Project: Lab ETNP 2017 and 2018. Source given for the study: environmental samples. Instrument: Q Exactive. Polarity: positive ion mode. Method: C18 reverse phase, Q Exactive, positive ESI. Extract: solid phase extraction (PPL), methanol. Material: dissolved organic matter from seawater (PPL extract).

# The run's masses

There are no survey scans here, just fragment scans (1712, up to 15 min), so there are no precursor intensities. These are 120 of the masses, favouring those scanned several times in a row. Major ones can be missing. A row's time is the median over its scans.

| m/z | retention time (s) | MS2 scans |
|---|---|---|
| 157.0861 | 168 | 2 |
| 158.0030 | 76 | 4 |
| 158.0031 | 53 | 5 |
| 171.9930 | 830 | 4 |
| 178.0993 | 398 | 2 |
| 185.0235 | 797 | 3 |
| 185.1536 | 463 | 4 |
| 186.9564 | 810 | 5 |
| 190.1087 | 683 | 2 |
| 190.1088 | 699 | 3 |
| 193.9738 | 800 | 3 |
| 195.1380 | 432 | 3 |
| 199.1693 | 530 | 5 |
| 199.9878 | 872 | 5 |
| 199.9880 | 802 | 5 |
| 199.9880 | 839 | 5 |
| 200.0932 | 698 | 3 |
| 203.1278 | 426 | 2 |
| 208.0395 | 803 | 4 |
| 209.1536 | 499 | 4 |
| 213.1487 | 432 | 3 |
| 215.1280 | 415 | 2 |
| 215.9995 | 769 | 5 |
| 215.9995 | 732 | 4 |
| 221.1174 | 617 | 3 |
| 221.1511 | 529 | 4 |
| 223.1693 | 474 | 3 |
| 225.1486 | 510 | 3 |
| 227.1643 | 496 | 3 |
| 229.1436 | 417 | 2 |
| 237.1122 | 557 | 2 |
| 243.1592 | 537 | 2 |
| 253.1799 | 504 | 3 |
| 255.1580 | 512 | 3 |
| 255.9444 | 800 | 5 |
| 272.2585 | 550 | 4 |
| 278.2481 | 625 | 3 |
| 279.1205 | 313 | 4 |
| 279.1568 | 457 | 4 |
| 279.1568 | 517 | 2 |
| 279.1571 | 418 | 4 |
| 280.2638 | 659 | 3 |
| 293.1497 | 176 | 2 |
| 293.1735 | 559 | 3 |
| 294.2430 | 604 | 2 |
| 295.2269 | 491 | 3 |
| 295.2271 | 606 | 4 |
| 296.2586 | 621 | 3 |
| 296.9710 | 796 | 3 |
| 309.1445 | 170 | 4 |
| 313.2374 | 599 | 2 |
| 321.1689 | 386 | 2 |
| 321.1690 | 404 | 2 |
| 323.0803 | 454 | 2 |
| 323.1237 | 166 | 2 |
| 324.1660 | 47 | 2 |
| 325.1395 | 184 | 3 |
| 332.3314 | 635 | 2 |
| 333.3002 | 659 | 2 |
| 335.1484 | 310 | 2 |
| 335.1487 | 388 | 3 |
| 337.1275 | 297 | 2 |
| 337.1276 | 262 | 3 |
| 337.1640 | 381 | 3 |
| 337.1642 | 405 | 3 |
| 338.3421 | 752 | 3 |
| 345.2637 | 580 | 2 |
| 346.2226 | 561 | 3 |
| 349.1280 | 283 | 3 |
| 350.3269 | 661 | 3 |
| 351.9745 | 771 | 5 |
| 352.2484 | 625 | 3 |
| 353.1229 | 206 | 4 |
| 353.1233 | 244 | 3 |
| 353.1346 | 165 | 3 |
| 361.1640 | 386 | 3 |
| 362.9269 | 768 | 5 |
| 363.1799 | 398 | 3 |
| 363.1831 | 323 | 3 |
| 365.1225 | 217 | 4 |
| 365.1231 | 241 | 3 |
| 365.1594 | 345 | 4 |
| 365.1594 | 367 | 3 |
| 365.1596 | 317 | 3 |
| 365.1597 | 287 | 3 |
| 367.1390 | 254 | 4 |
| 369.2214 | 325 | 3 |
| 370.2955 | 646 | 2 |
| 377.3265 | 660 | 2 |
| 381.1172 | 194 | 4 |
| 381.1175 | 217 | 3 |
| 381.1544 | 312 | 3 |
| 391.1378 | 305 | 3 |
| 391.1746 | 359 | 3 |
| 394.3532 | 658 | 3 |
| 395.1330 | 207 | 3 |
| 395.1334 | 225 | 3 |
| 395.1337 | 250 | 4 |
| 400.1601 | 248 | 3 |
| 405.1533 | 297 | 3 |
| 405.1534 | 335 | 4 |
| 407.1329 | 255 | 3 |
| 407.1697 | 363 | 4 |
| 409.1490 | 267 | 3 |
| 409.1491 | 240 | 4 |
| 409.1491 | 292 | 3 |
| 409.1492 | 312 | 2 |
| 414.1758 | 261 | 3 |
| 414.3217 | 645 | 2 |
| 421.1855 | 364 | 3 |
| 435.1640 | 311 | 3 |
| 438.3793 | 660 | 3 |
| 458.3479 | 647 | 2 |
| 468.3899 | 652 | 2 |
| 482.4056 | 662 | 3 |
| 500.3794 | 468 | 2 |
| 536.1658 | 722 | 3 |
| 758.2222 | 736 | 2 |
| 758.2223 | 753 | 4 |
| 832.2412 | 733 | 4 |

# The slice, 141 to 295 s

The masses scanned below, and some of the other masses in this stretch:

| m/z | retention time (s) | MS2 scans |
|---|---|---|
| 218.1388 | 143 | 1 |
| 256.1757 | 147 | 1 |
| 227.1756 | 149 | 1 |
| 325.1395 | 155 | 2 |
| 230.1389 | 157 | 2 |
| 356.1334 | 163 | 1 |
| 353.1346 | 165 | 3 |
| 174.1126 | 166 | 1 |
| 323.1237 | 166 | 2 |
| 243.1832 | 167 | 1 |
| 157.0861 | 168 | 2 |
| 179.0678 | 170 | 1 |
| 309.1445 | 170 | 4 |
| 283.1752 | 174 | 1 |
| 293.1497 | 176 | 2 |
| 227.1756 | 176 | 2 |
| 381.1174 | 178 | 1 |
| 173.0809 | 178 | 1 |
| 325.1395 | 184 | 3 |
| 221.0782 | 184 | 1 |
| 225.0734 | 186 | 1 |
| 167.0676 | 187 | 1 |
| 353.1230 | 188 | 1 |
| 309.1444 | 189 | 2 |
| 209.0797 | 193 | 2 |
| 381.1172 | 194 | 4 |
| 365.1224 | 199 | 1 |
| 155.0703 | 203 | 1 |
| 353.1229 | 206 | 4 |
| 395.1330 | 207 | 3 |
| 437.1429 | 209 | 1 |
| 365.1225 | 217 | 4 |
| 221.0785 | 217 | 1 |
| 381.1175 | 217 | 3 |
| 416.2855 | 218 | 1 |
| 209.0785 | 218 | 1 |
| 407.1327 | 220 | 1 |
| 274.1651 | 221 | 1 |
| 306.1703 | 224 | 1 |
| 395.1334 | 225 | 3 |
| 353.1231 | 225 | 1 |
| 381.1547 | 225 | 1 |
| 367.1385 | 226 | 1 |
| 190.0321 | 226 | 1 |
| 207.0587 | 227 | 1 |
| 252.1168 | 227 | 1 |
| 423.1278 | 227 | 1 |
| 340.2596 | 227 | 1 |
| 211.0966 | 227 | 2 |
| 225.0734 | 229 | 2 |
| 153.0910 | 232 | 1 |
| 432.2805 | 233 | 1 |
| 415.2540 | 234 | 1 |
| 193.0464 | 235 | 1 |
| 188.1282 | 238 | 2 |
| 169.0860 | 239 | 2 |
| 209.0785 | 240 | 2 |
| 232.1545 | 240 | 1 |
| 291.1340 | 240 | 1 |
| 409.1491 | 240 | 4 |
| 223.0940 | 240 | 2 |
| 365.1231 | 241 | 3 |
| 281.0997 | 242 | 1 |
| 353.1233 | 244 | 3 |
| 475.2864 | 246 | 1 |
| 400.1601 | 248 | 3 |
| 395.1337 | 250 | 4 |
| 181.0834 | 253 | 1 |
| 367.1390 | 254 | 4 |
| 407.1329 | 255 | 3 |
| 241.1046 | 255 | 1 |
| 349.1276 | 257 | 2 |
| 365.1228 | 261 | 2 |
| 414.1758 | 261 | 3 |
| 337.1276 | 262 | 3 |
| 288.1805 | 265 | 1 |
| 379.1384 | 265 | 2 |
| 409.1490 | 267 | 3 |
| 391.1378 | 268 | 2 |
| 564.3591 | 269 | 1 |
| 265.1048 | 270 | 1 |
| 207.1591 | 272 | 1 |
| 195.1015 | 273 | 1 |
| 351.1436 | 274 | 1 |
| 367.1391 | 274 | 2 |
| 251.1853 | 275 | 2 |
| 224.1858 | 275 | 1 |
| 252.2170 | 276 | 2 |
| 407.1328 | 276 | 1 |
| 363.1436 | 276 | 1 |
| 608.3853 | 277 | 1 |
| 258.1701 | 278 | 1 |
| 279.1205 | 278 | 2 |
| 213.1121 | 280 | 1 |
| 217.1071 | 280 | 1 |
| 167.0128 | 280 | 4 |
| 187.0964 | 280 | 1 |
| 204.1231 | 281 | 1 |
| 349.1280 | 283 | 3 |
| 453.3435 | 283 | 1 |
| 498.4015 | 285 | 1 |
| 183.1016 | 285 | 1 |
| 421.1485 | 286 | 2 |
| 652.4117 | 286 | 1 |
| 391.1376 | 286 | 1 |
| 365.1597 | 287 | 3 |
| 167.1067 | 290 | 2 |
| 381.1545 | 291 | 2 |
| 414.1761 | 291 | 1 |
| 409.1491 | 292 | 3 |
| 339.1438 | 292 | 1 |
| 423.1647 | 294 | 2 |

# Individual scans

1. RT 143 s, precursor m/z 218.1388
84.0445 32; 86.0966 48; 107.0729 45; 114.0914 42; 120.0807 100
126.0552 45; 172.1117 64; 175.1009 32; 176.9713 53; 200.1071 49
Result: Best ion formula, uncertain: C10H20NO4+. (p = 0.84).
Annotated peaks: m/z 120.0807 C8H10N+ | m/z 114.0914 C6H12NO+ | m/z 107.0729 C7H9N+• | m/z 86.0966 C5H12N+ | m/z 84.0445 C4H6NO+

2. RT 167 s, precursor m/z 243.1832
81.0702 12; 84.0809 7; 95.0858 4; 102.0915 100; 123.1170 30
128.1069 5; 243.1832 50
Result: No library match. No confident formula. Fragments with one fitting formula: 123.1170 C9H15+, 102.0915 C5H12NO+, 84.0809 C5H10N+, 81.0702 C6H9+.

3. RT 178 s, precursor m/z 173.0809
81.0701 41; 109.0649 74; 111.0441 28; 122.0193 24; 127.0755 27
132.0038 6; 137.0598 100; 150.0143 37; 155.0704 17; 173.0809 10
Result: Ion formula C8H13O4+; adduct and structure open. (p = 1.00).
Annotated peaks: m/z 173.0809 C8H13O4+ (precursor) | m/z 155.0704 C8H11O3+ (H2O lost) | m/z 137.0598 C8H9O2+ (2 H2O lost) | m/z 127.0755 C7H11O2+ (CH2O2 lost) | m/z 111.0441 C6H7O2+ (C2H6O2 lost) | m/z 109.0649 C7H9O+ (CH2O2 + H2O lost) | m/z 81.0701 C6H9+ (C2H4O4 lost)

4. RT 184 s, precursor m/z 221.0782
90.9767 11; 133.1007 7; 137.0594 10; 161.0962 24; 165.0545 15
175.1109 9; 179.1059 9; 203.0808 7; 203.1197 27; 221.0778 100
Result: Best ion formula, uncertain: C10H14NaO4+. This ion alone may not settle the call.

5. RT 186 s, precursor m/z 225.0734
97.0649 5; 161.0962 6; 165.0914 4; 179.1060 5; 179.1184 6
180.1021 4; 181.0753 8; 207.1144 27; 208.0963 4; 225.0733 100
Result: Ion formula C9H14NaO5+; adduct and structure open. This ion alone may not settle the call.

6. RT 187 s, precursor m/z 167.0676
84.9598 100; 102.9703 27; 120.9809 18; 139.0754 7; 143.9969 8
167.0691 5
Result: Reads as inorganic or metal-containing ion. A better scan would help confirm this. (p = 0.52)

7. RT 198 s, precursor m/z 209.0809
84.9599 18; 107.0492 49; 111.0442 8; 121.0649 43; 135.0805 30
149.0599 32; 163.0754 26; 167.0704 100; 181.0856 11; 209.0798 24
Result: Ion formula C11H13O4+; adduct and structure open. (p = 1.00).
Annotated peaks: m/z 209.0798 C11H13O4+ (precursor) | m/z 181.0856 C10H13O3+ (CO lost) | m/z 167.0704 C9H11O3+ (C2H2O lost) | m/z 163.0754 C10H11O2+ (CH2O2 lost) | m/z 149.0599 C9H9O2+ (C2H4O2 lost) | m/z 135.0805 C9H11O+ (C2H2O3 lost) | m/z 121.0649 C8H9O+ (C3H4O3 lost) | m/z 111.0442 C6H7O2+ (C5H6O2 lost) | m/z 107.0492 C7H7O+

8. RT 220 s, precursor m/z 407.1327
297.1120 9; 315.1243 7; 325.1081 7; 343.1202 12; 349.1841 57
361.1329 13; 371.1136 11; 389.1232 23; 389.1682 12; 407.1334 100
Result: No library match. No confident formula. Precursor loses H2O to 389.1232.

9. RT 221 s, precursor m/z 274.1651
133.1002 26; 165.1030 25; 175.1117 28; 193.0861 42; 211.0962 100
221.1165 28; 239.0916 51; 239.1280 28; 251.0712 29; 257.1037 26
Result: Best ion formula, uncertain: C13H24NO5+. (p = 0.65).
Annotated peaks: m/z 239.1280 C13H19O4+ (H2O + NH3 lost) | m/z 221.1165 C13H17O3+ (2 H2O + NH3 lost) | m/z 211.0962 C11H15O4+ | m/z 193.0861 C11H13O3+ | m/z 175.1117 C12H15O+

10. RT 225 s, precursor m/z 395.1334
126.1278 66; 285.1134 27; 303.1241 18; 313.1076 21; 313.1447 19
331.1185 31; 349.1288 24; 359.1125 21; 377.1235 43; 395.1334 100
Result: C19H23O9+; most likely C19H22O9 as [M+H]+. No structure assigned. (p = 0.90).
Annotated peaks: m/z 395.1334 C19H23O9+ (precursor) | m/z 377.1235 C19H21O8+ (H2O lost) | m/z 359.1125 C19H19O7+ (2 H2O lost) | m/z 349.1288 C18H21O7+ (CH2O2 lost) | m/z 331.1185 C18H19O6+ (CH2O2 + H2O lost) | m/z 313.1076 C18H17O5+ | m/z 285.1134 C17H17O4+

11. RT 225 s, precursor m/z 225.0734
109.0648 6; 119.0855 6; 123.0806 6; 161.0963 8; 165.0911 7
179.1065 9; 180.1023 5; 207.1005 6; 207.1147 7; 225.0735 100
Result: Best ion formula, uncertain: C9H14NaO5+. This ion alone may not settle the call.

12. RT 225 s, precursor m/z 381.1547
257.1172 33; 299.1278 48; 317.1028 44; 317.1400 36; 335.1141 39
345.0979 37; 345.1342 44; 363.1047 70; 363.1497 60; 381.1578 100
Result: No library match. No confident formula. Precursor loses 2 H2O to 345.1342, C2H6O to 335.1141, CH2O2 + H2O to 317.1400.

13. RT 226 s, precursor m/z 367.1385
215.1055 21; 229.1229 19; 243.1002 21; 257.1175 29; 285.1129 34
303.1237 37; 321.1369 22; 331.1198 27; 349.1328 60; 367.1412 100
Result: C18H23O8+; most likely C18H22O8 as [M+H]+. No structure assigned. (p = 0.94).
Annotated peaks: m/z 367.1412 C18H23O8+ (precursor) | m/z 303.1237 C17H19O5+ (CH2O2 + H2O lost) | m/z 285.1129 C17H17O4+ | m/z 257.1175 C16H17O3+ | m/z 229.1229 C15H17O2+

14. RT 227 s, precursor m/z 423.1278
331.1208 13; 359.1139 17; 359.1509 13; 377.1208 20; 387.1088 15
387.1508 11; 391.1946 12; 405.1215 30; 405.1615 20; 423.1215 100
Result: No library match. No confident formula. Precursor loses HCl to 387.1508.

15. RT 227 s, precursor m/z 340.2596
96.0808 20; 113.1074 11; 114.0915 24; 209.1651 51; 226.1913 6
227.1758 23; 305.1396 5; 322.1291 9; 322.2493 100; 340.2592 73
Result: Tentatively O=C1CCCCCNC(=O)CCCCCNC(=O)CCCCCN1 (C18H33N3O3, [M+H]+). (p = 0.68). Class: Lactams.
Candidates, with the chance of each: O=C1CCCCCNC(=O)CCCCCNC(=O)CCCCCN1 as [M+H]+ 0.68 | 6-[6-(6-aminohexanoylamino)hexanoylamino]hexanoic acid, NCCCCCC(=O)NCCCCCC(=O)NCCCCCC(=O)O as [M+H-H2O]+ 0.03 | none of these 0.29
Annotated peaks: m/z 340.2592 C18H34N3O3+ (precursor) | m/z 322.2493 C18H32N3O2+ (H2O lost) | m/z 227.1758 C12H23N2O2+ | m/z 226.1913 C12H24N3O+ | m/z 209.1651 C12H21N2O+ | m/z 114.0915 C6H12NO+ | m/z 113.1074 C6H13N2+ | m/z 96.0808 C6H10N+

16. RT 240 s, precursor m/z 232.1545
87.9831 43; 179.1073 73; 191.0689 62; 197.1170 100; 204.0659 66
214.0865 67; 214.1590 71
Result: Best ion formula, uncertain: C11H22NO4+.

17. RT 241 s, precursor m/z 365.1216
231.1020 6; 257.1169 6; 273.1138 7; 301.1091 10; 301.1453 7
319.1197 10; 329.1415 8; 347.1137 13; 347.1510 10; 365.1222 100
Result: Best ion formula, uncertain: C18H21O8+. (p = 0.85).
Annotated peaks: m/z 365.1222 C18H21O8+ (precursor) | m/z 347.1137 C18H19O7+ (H2O lost) | m/z 257.1169 C16H17O3+ | m/z 231.1020 C14H15O3+

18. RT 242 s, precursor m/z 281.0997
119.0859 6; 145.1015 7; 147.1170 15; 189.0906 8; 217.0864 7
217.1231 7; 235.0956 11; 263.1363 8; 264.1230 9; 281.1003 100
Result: Ion formula C12H18NaO6+; adduct and structure open. This ion alone may not settle the call. (p = 0.98).
Annotated peaks: m/z 281.1003 C12H18NaO6+ (precursor) | m/z 189.0906 C12H13O2+ | m/z 145.1015 C11H13+ | m/z 119.0859 C9H11+

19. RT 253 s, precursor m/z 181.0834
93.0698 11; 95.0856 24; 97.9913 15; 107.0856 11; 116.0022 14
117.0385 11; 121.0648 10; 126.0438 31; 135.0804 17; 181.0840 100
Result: Best ion formula, uncertain: C8H14NaO3+. This spectrum alone may not be enough to confirm it. (p = 0.72).
Annotated peaks: m/z 181.0840 C8H14NaO3+ (precursor) | m/z 121.0648 C8H9O+ | m/z 107.0856 C8H11+ | m/z 95.0856 C7H11+ (CH3NaO3 lost) | m/z 93.0698 C7H9+

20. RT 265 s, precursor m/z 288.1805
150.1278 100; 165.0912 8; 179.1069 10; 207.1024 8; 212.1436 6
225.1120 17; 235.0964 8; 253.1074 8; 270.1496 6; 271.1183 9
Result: Ion formula C14H26NO5+; adduct and structure open. A better scan would help confirm this. (p = 0.95).
Candidates for C14H25NO5 [M+H]+, with the chance of each: C=CCC(O)C(NC(C)=O)C(CC(C)CO)OC(C)=O 0.08 | CCOC(=O)CN1CCC(CCC(C)C(O)CO)C1=O 0.03 | none of these 0.89
Annotated peaks: m/z 225.1120 C12H17O4+ | m/z 207.1024 C12H15O3+ | m/z 179.1069 C11H15O2+ | m/z 150.1278 C10H16N+

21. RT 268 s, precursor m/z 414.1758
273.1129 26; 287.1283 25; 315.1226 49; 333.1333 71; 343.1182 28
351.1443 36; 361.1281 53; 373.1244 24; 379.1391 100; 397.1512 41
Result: C19H28NO9+; most likely C19H24O9 as [M+NH4]+. No structure assigned. (p = 0.96).
Annotated peaks: m/z 379.1391 C19H23O8+ (H2O + NH3 lost) | m/z 361.1281 C19H21O7+ (2 H2O + NH3 lost) | m/z 351.1443 C18H23O7+ (CH5NO2 lost) | m/z 343.1182 C19H19O6+ | m/z 333.1333 C18H21O6+ | m/z 315.1226 C18H19O5+ | m/z 287.1283 C17H19O4+ | m/z 273.1129 C16H17O4+

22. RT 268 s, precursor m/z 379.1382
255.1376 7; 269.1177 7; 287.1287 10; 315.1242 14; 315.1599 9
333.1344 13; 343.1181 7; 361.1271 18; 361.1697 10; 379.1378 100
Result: Ion formula C19H23O8+; adduct and structure open. (p = 0.98).
Annotated peaks: m/z 379.1378 C19H23O8+ (precursor) | m/z 343.1181 C19H19O6+ (2 H2O lost) | m/z 333.1344 C18H21O6+ (CH2O2 lost) | m/z 287.1287 C17H19O4+ (C2H4O4 lost) | m/z 269.1177 C17H17O3+ | m/z 255.1376 C17H19O2+

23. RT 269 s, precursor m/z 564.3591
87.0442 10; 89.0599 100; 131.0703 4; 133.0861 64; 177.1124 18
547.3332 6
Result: Level 2: dodecaethylene glycol | C24H50O13 | [M+NH4]+ | OCCOCCOCCOCCOCCOCCOCCOCCOCCOCCOCCOCCO. Belongs to Organic oxygen compounds / Organooxygen compounds.
Annotated peaks: m/z 547.3332 C24H51O13+ (NH3 lost) | m/z 177.1124 C8H17O4+ | m/z 133.0861 C6H13O3+ | m/z 131.0703 C6H11O3+ | m/z 89.0599 C4H9O2+ | m/z 87.0442 C4H7O2+

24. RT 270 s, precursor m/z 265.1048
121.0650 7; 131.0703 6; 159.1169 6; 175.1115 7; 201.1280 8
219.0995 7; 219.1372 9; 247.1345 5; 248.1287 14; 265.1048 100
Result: Ion formula C12H18NaO5+; adduct and structure open. This ion alone may not settle the call. (p = 0.97).
Annotated peaks: m/z 265.1048 C12H18NaO5+ (precursor) | m/z 219.0995 C11H16NaO3+ (CH2O2 lost) | m/z 131.0703 C6H11O3+ | m/z 121.0650 C8H9O+

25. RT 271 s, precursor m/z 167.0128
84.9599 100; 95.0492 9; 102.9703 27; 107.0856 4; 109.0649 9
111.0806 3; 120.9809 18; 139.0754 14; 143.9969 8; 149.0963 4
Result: Reads as inorganic or metal-containing ion. (p = 0.80)

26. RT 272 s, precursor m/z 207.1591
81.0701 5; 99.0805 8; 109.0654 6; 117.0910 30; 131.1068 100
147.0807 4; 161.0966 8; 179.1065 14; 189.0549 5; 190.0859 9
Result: C10H23O4+; most likely C10H22O4 as [M+H]+. No structure assigned. (p = 0.95). Class: Organooxygen compounds.
Annotated peaks: m/z 131.1068 C7H15O2+ (C3H8O2 lost) | m/z 117.0910 C6H13O2+ (C4H10O2 lost) | m/z 109.0654 C7H9O+ | m/z 99.0805 C6H11O+ | m/z 81.0701 C6H9+

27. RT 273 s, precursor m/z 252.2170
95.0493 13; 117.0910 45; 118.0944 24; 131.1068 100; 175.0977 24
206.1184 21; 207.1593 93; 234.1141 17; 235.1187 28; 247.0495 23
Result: Best ion formula, uncertain: C12H30NO4+. (p = 0.59).
Annotated peaks: m/z 207.1593 C10H23O4+ (C2H7N lost) | m/z 131.1068 C7H15O2+ | m/z 117.0910 C6H13O2+ | m/z 95.0493 C6H7O+

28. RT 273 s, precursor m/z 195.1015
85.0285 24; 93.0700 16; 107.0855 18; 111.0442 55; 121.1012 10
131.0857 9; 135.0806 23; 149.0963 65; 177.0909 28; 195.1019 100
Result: Ion formula C11H15O3+; adduct and structure open. (p = 0.99).
Annotated peaks: m/z 195.1019 C11H15O3+ (precursor) | m/z 177.0909 C11H13O2+ (H2O lost) | m/z 149.0963 C10H13O+ (CH2O2 lost) | m/z 135.0806 C9H11O+ (C2H4O2 lost) | m/z 131.0857 C10H11+ (CH2O2 + H2O lost) | m/z 121.1012 C9H13+ (C2H2O3 lost) | m/z 111.0442 C6H7O2+ (C5H8O lost) | m/z 107.0855 C8H11+ (C3H4O3 lost) | m/z 93.0700 C7H9+ | m/z 85.0285 C4H5O2+

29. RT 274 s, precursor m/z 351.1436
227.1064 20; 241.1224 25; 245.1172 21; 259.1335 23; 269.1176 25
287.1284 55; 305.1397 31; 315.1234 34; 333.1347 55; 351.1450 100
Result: C18H23O7+; most likely C18H22O7 as [M+H]+. No structure assigned. (p = 0.93).
Candidates for C18H22O7 [M+H]+, with the chance of each: CCc1oc(=O)cc2c1CC1OC(=O)C3(C)C(O)C(O)C(O)C2(C)C13 0.15 | CC(O)C1OC(=O)C=C2C3(C)C(O)CCC4(C)C(=O)OC(C43)C3OC213 0.06 | CC1C(=O)OC2CC34C5CC(C(C)(C)C)C3C(=O)OC4(C(=O)O5)C21O 0.06 | CC(C)c1oc(=O)cc2c1C(O)C1OC(=O)C3CC(O)C(O)C2(C)C31 0.04 | none of these 0.69
Annotated peaks: m/z 351.1450 C18H23O7+ (precursor) | m/z 315.1234 C18H19O5+ (2 H2O lost) | m/z 287.1284 C17H19O4+ (CH2O2 + H2O lost) | m/z 269.1176 C17H17O3+ | m/z 259.1335 C16H19O3+ (C2H4O4 lost) | m/z 245.1172 C15H17O3+ | m/z 241.1224 C16H17O2+ | m/z 227.1064 C15H15O2+

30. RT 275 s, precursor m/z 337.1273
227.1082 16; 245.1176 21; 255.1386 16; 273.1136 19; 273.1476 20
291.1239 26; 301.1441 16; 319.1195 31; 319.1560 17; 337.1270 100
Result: Ion formula C17H21O7+; adduct and structure open. (p = 0.98).
Annotated peaks: m/z 337.1270 C17H21O7+ (precursor) | m/z 291.1239 C16H19O5+ (CH2O2 lost) | m/z 245.1176 C15H17O3+ (C2H4O4 lost)

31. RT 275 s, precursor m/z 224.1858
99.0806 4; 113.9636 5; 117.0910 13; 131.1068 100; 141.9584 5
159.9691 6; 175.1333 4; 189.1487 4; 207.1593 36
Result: Elutes with scan 26, and together they fit one molecule, C10H22O4, as [M+H]+ there and [M+NH4]+ here. The ion is then C10H26NO4+.
Candidates for C10H22O4 [M+NH4]+, with the chance of each: COCC(C)OCC(C)OCC(C)O 0.14 | 3-[3-(3-methoxypropoxy)propoxy]propan-1-ol, COCCCOCCCOCCCO 0.05 | none of these 0.81
Annotated peaks: m/z 207.1593 C10H23O4+ (NH3 lost) | m/z 189.1487 C10H21O3+ (H2O + NH3 lost) | m/z 131.1068 C7H15O2+ | m/z 117.0910 C6H13O2+

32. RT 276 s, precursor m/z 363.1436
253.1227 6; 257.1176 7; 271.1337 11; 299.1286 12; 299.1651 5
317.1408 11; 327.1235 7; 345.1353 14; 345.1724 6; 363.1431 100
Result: C19H23O7+; most likely C19H22O7 as [M+H]+. No structure assigned. (p = 0.86).
Annotated peaks: m/z 363.1431 C19H23O7+ (precursor) | m/z 327.1235 C19H19O5+ (2 H2O lost) | m/z 299.1286 C18H19O4+ (CH2O2 + H2O lost) | m/z 271.1337 C17H19O3+ (C2H4O4 lost) | m/z 257.1176 C16H17O3+ | m/z 253.1227 C17H17O2+

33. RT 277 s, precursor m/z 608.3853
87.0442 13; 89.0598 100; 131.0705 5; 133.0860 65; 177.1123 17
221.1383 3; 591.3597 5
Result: Formula C26H54O14, ion [M+NH4]+. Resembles HO-PEG13-OH (OCCOCCOCCOCCOCCOCCOCCOCCOCCOCCOCCOCCOCCO) but not peak for peak; possibly an isomer.
Annotated peaks: m/z 221.1383 C10H21O5+ | m/z 177.1123 C8H17O4+ | m/z 133.0860 C6H13O3+ | m/z 89.0598 C4H9O2+ | m/z 87.0442 C4H7O2+

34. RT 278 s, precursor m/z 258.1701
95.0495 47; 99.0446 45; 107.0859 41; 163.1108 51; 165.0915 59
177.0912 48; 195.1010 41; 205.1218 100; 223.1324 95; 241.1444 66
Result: Ion formula C13H24NO4+; adduct and structure open. (p = 0.94).
Candidates for C13H20O4 [M+NH4]+, with the chance of each: 9-hydroxy-3-methyl-8-oxo-dodec-trans-6-en-4-olide, CCCC(O)C(=O)C=CCC1OC(=O)CC1C 0.11 | CC12CCC(O)C(CCC(=O)O)C1CCC2=O 0.09 | 6,7-dimethyl-7-(2-oxopropyl)-1,4-dioxaspiro[4.5]decan-8-one, CC(=O)CC1(C)C(=O)CCC2(OCCO2)C1C 0.07 | none of these 0.73
Annotated peaks: m/z 241.1444 C13H21O4+ (NH3 lost) | m/z 223.1324 C13H19O3+ (H2O + NH3 lost) | m/z 205.1218 C13H17O2+ (2 H2O + NH3 lost) | m/z 195.1010 C11H15O3+ | m/z 177.0912 C11H13O2+ | m/z 165.0915 C10H13O2+ | m/z 107.0859 C8H11+ | m/z 99.0446 C5H7O2+ | m/z 95.0495 C6H7O+

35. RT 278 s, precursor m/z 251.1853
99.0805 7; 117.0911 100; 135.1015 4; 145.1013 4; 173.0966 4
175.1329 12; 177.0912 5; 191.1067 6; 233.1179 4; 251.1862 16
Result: C12H27O5+; most likely C12H26O5 as [M+H]+. No structure assigned. (p = 0.99). Class: Organooxygen compounds.
Annotated peaks: m/z 251.1862 C12H27O5+ (precursor) | m/z 175.1329 C9H19O3+ (C3H8O2 lost) | m/z 117.0911 C6H13O2+ | m/z 99.0805 C6H11O+

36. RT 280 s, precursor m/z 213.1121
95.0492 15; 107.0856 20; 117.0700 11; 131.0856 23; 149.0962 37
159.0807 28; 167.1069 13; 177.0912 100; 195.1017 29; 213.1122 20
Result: C11H17O4+; most likely C11H16O4 as [M+H]+. No structure assigned. (p = 0.76).
Annotated peaks: m/z 213.1122 C11H17O4+ (precursor) | m/z 195.1017 C11H15O3+ (H2O lost) | m/z 177.0912 C11H13O2+ (2 H2O lost) | m/z 167.1069 C10H15O2+ (CH2O2 lost) | m/z 159.0807 C11H11O+ (3 H2O lost) | m/z 149.0962 C10H13O+ (CH2O2 + H2O lost) | m/z 131.0856 C10H11+ | m/z 117.0700 C9H9+ | m/z 107.0856 C8H11+ | m/z 95.0492 C6H7O+

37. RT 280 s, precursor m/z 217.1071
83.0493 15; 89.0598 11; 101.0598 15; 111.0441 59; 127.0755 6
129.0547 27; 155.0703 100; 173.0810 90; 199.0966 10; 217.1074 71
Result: Ion formula C10H17O5+; adduct and structure open. (p = 0.99).
Annotated peaks: m/z 217.1074 C10H17O5+ (precursor) | m/z 199.0966 C10H15O4+ (H2O lost) | m/z 173.0810 C8H13O4+ (C2H4O lost) | m/z 155.0703 C8H11O3+ (C2H6O2 lost) | m/z 129.0547 C6H9O3+ (C4H8O2 lost) | m/z 127.0755 C7H11O2+ (C3H6O3 lost) | m/z 111.0441 C6H7O2+ | m/z 101.0598 C5H9O2+ | m/z 89.0598 C4H9O2+ | m/z 83.0493 C5H7O+

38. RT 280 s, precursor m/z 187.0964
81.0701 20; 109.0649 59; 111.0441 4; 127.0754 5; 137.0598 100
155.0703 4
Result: Ion formula C9H15O4+; adduct and structure open. (p = 1.00).
Annotated peaks: m/z 137.0598 C8H9O2+ | m/z 127.0754 C7H11O2+ (C2H4O2 lost) | m/z 111.0441 C6H7O2+ (C3H8O2 lost) | m/z 109.0649 C7H9O+ (C2H6O3 lost) | m/z 81.0701 C6H9+

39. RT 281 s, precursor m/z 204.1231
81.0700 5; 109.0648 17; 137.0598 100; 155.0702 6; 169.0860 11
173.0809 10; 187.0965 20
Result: Ion formula C9H18NO4+; adduct and structure open. (p = 1.00).
Annotated peaks: m/z 187.0965 C9H15O4+ (NH3 lost) | m/z 173.0809 C8H13O4+ (CH5N lost) | m/z 169.0860 C9H13O3+ (H2O + NH3 lost) | m/z 155.0702 C8H11O3+ | m/z 137.0598 C8H9O2+ | m/z 109.0648 C7H9O+ | m/z 81.0700 C6H9+

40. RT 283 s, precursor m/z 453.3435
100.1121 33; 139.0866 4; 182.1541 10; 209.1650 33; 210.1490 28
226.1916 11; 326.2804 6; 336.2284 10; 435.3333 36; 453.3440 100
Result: Ion formula C24H45N4O4+; adduct and structure open. (p = 1.00). Class: Lactams.
Annotated peaks: m/z 453.3440 C24H45N4O4+ (precursor) | m/z 435.3333 C24H43N4O3+ (H2O lost) | m/z 336.2284 C18H30N3O3+ | m/z 326.2804 C18H36N3O2+ | m/z 226.1916 C12H24N3O+ | m/z 210.1490 C12H20NO2+ | m/z 209.1650 C12H21N2O+ | m/z 182.1541 C11H20NO+ | m/z 139.0866 C7H11N2O+ | m/z 100.1121 C6H14N+

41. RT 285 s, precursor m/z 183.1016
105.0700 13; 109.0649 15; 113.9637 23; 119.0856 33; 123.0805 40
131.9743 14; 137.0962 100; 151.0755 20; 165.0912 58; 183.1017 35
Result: Ion formula C10H15O3+; adduct and structure open. (p = 1.00).
Annotated peaks: m/z 183.1017 C10H15O3+ (precursor) | m/z 165.0912 C10H13O2+ (H2O lost) | m/z 151.0755 C9H11O2+ (CH4O lost) | m/z 137.0962 C9H13O+ (CH2O2 lost) | m/z 123.0805 C8H11O+ (C2H4O2 lost) | m/z 119.0856 C9H11+ (CH2O2 + H2O lost) | m/z 109.0649 C7H9O+ (C3H6O2 lost) | m/z 105.0700 C8H9+ (C2H6O3 lost)

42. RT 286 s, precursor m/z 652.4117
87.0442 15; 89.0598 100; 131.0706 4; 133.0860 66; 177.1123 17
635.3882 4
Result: Level 3: C28H58O15 | [M+NH4]+ | HO-PEG14-OH or isomer | C(COCCOCCOCCOCCOCCOCCOCCOCCO)OCCOCCOCCOCCOCCO.
Annotated peaks: m/z 177.1123 C8H17O4+ | m/z 133.0860 C6H13O3+ | m/z 131.0706 C6H11O3+ | m/z 89.0598 C4H9O2+ | m/z 87.0442 C4H7O2+

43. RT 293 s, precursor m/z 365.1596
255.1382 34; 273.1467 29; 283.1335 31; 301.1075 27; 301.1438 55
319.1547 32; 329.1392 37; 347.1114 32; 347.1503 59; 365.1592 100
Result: C19H25O7+; most likely C19H24O7 as [M+H]+. No structure assigned. (p = 0.90).
Annotated peaks: m/z 365.1592 C19H25O7+ (precursor) | m/z 347.1503 C19H23O6+ (H2O lost) | m/z 329.1392 C19H21O5+ (2 H2O lost) | m/z 319.1547 C18H23O5+ (CH2O2 lost) | m/z 301.1438 C18H21O4+ (CH2O2 + H2O lost) | m/z 301.1075 C17H17O5+ | m/z 283.1335 C18H19O3+ | m/z 255.1382 C17H19O2+

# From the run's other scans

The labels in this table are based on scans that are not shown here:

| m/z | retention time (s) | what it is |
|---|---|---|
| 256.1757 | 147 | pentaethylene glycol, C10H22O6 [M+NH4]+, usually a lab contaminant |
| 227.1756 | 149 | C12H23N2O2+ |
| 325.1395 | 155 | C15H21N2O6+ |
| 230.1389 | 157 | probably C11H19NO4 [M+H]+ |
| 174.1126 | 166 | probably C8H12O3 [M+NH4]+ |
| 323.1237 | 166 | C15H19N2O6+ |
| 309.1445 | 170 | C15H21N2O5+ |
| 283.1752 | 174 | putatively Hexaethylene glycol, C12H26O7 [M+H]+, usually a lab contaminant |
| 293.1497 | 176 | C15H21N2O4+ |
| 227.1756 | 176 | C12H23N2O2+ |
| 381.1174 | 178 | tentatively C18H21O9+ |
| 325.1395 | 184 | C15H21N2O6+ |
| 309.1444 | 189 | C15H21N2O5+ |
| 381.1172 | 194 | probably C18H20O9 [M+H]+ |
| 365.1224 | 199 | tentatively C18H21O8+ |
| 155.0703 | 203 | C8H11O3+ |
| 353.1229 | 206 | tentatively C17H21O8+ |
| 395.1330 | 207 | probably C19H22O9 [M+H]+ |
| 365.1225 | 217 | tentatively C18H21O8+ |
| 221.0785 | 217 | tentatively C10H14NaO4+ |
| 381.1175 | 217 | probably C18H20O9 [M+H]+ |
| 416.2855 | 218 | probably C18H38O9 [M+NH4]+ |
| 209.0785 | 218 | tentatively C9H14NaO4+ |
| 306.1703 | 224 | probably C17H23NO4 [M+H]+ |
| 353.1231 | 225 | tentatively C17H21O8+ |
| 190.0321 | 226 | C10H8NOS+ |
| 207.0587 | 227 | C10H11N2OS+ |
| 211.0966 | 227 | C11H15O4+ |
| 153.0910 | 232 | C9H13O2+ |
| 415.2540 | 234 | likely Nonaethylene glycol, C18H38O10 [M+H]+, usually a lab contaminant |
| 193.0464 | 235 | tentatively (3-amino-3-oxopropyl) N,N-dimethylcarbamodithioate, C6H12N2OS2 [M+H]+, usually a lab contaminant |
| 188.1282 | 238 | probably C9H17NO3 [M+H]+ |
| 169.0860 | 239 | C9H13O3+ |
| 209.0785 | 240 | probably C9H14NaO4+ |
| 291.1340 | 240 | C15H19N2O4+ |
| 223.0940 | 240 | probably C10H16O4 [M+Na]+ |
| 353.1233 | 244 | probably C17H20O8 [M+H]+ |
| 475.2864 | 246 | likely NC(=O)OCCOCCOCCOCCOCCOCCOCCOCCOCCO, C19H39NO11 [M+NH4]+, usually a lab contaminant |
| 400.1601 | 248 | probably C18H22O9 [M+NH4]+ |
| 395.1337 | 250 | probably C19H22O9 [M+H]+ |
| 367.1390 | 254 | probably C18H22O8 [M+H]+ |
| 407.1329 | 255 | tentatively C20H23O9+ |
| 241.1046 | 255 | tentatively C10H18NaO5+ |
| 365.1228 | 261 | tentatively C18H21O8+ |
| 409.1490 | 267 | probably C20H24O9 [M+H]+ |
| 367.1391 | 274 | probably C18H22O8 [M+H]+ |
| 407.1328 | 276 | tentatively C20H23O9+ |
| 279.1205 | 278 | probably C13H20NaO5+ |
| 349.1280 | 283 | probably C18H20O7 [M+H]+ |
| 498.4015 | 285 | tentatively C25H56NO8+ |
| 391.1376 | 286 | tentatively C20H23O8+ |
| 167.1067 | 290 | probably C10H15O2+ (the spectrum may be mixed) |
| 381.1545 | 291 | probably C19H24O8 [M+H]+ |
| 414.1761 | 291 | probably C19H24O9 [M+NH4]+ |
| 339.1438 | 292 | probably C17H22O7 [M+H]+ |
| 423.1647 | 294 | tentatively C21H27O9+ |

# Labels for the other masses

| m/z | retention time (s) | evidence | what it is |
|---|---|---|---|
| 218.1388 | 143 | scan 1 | tentatively C10H20NO4+ |
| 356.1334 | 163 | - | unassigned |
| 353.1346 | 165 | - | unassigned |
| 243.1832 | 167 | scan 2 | unassigned |
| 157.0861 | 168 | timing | probably [M+H]+ of the molecule that gives 174.1126 (C8H12O3) |
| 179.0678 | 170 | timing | probably [M+Na]+ of the molecule that gives 174.1126 (C8H12O3) |
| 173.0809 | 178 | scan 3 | C8H13O4+ |
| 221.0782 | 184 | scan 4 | tentatively C10H14NaO4+ |
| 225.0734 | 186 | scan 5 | probably C9H14NaO5+ |
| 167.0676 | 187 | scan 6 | probably an inorganic or metal-containing ion |
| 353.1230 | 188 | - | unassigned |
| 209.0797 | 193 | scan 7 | C11H13O4+ |
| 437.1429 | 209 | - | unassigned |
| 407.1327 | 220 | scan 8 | unassigned |
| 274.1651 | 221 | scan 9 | tentatively C13H24NO5+ |
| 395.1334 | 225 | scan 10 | probably C19H22O9 [M+H]+ |
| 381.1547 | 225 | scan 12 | unassigned |
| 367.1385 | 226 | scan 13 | probably C18H22O8 [M+H]+ |
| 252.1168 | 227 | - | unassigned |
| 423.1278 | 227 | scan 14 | unassigned |
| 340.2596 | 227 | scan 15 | tentatively O=C1CCCCCNC(=O)CCCCCNC(=O)CCCCCN1, C18H33N3O3 [M+H]+, usually a lab contaminant |
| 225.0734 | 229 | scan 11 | tentatively C9H14NaO5+ |
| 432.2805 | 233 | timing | probably [M+NH4]+ of the molecule that gives 415.2540 (likely Nonaethylene glycol), usually a lab contaminant |
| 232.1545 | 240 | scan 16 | tentatively C11H22NO4+ |
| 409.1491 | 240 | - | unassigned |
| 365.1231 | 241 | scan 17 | tentatively C18H21O8+ |
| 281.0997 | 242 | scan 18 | probably C12H18NaO6+ |
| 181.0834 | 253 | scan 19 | tentatively C8H14NaO3+ |
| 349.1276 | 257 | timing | probably [M+H-H2O]+ of the molecule that gives 367.1390 (C18H22O8) |
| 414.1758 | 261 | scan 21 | probably C19H24O9 [M+NH4]+ |
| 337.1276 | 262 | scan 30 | C17H21O7+ |
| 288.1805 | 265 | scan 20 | probably C14H26NO5+ |
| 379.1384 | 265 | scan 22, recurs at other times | C19H23O8+ (perhaps background, or a peak's tail) |
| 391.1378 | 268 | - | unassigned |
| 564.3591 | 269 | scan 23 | putatively dodecaethylene glycol, C24H50O13 [M+NH4]+, usually a lab contaminant |
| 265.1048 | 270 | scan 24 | probably C12H18NaO5+ |
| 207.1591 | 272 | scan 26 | probably C10H22O4 [M+H]+ |
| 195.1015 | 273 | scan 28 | C11H15O3+ |
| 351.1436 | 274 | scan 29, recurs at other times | probably C18H22O7 [M+H]+ (perhaps background, or a peak's tail) |
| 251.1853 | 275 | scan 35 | probably C12H26O5 [M+H]+ |
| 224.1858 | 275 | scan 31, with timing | probably [M+NH4]+ of the molecule that gives 207.1591 (C10H22O4) |
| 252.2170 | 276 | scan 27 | tentatively C12H30NO4+ |
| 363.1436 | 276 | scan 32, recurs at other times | probably C19H22O7 [M+H]+ (perhaps background, or a peak's tail) |
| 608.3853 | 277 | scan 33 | tentatively HO-PEG13-OH or an isomer, C26H54O14 [M+NH4]+, usually a lab contaminant |
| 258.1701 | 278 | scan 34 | C13H24NO4+ |
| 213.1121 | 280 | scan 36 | probably C11H16O4 [M+H]+ |
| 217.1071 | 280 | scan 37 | C10H17O5+ |
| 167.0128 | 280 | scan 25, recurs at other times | probably an inorganic or metal-containing ion (perhaps background, or a peak's tail) |
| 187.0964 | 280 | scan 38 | C9H15O4+ |
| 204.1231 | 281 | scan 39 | C9H18NO4+ |
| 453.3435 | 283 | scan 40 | C24H45N4O4+ |
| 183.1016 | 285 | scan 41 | C10H15O3+ |
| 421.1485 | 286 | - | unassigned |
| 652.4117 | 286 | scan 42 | tentatively HO-PEG14-OH or an isomer, C28H58O15 [M+NH4]+, usually a lab contaminant |
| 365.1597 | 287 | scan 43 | probably C19H24O7 [M+H]+ |
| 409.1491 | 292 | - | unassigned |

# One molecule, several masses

- At 166 s, 3 masses probably come from one molecule, C8H12O3: 174.1126 [M+NH4]+, 157.0861 [M+H]+ and 179.0678 [M+Na]+.
- At 234 s, 2 masses probably come from one molecule, likely Nonaethylene glycol (C18H38O10), usually a lab contaminant: 415.2540 [M+H]+ and 432.2805 [M+NH4]+.
- At 254 s, 2 masses probably come from one molecule, C18H22O8: 367.1390 [M+H]+ and 349.1276 [M+H-H2O]+.
- At 272 s, 2 masses probably come from one molecule, C10H22O4: 207.1591 [M+H]+ and 224.1858 [M+NH4]+.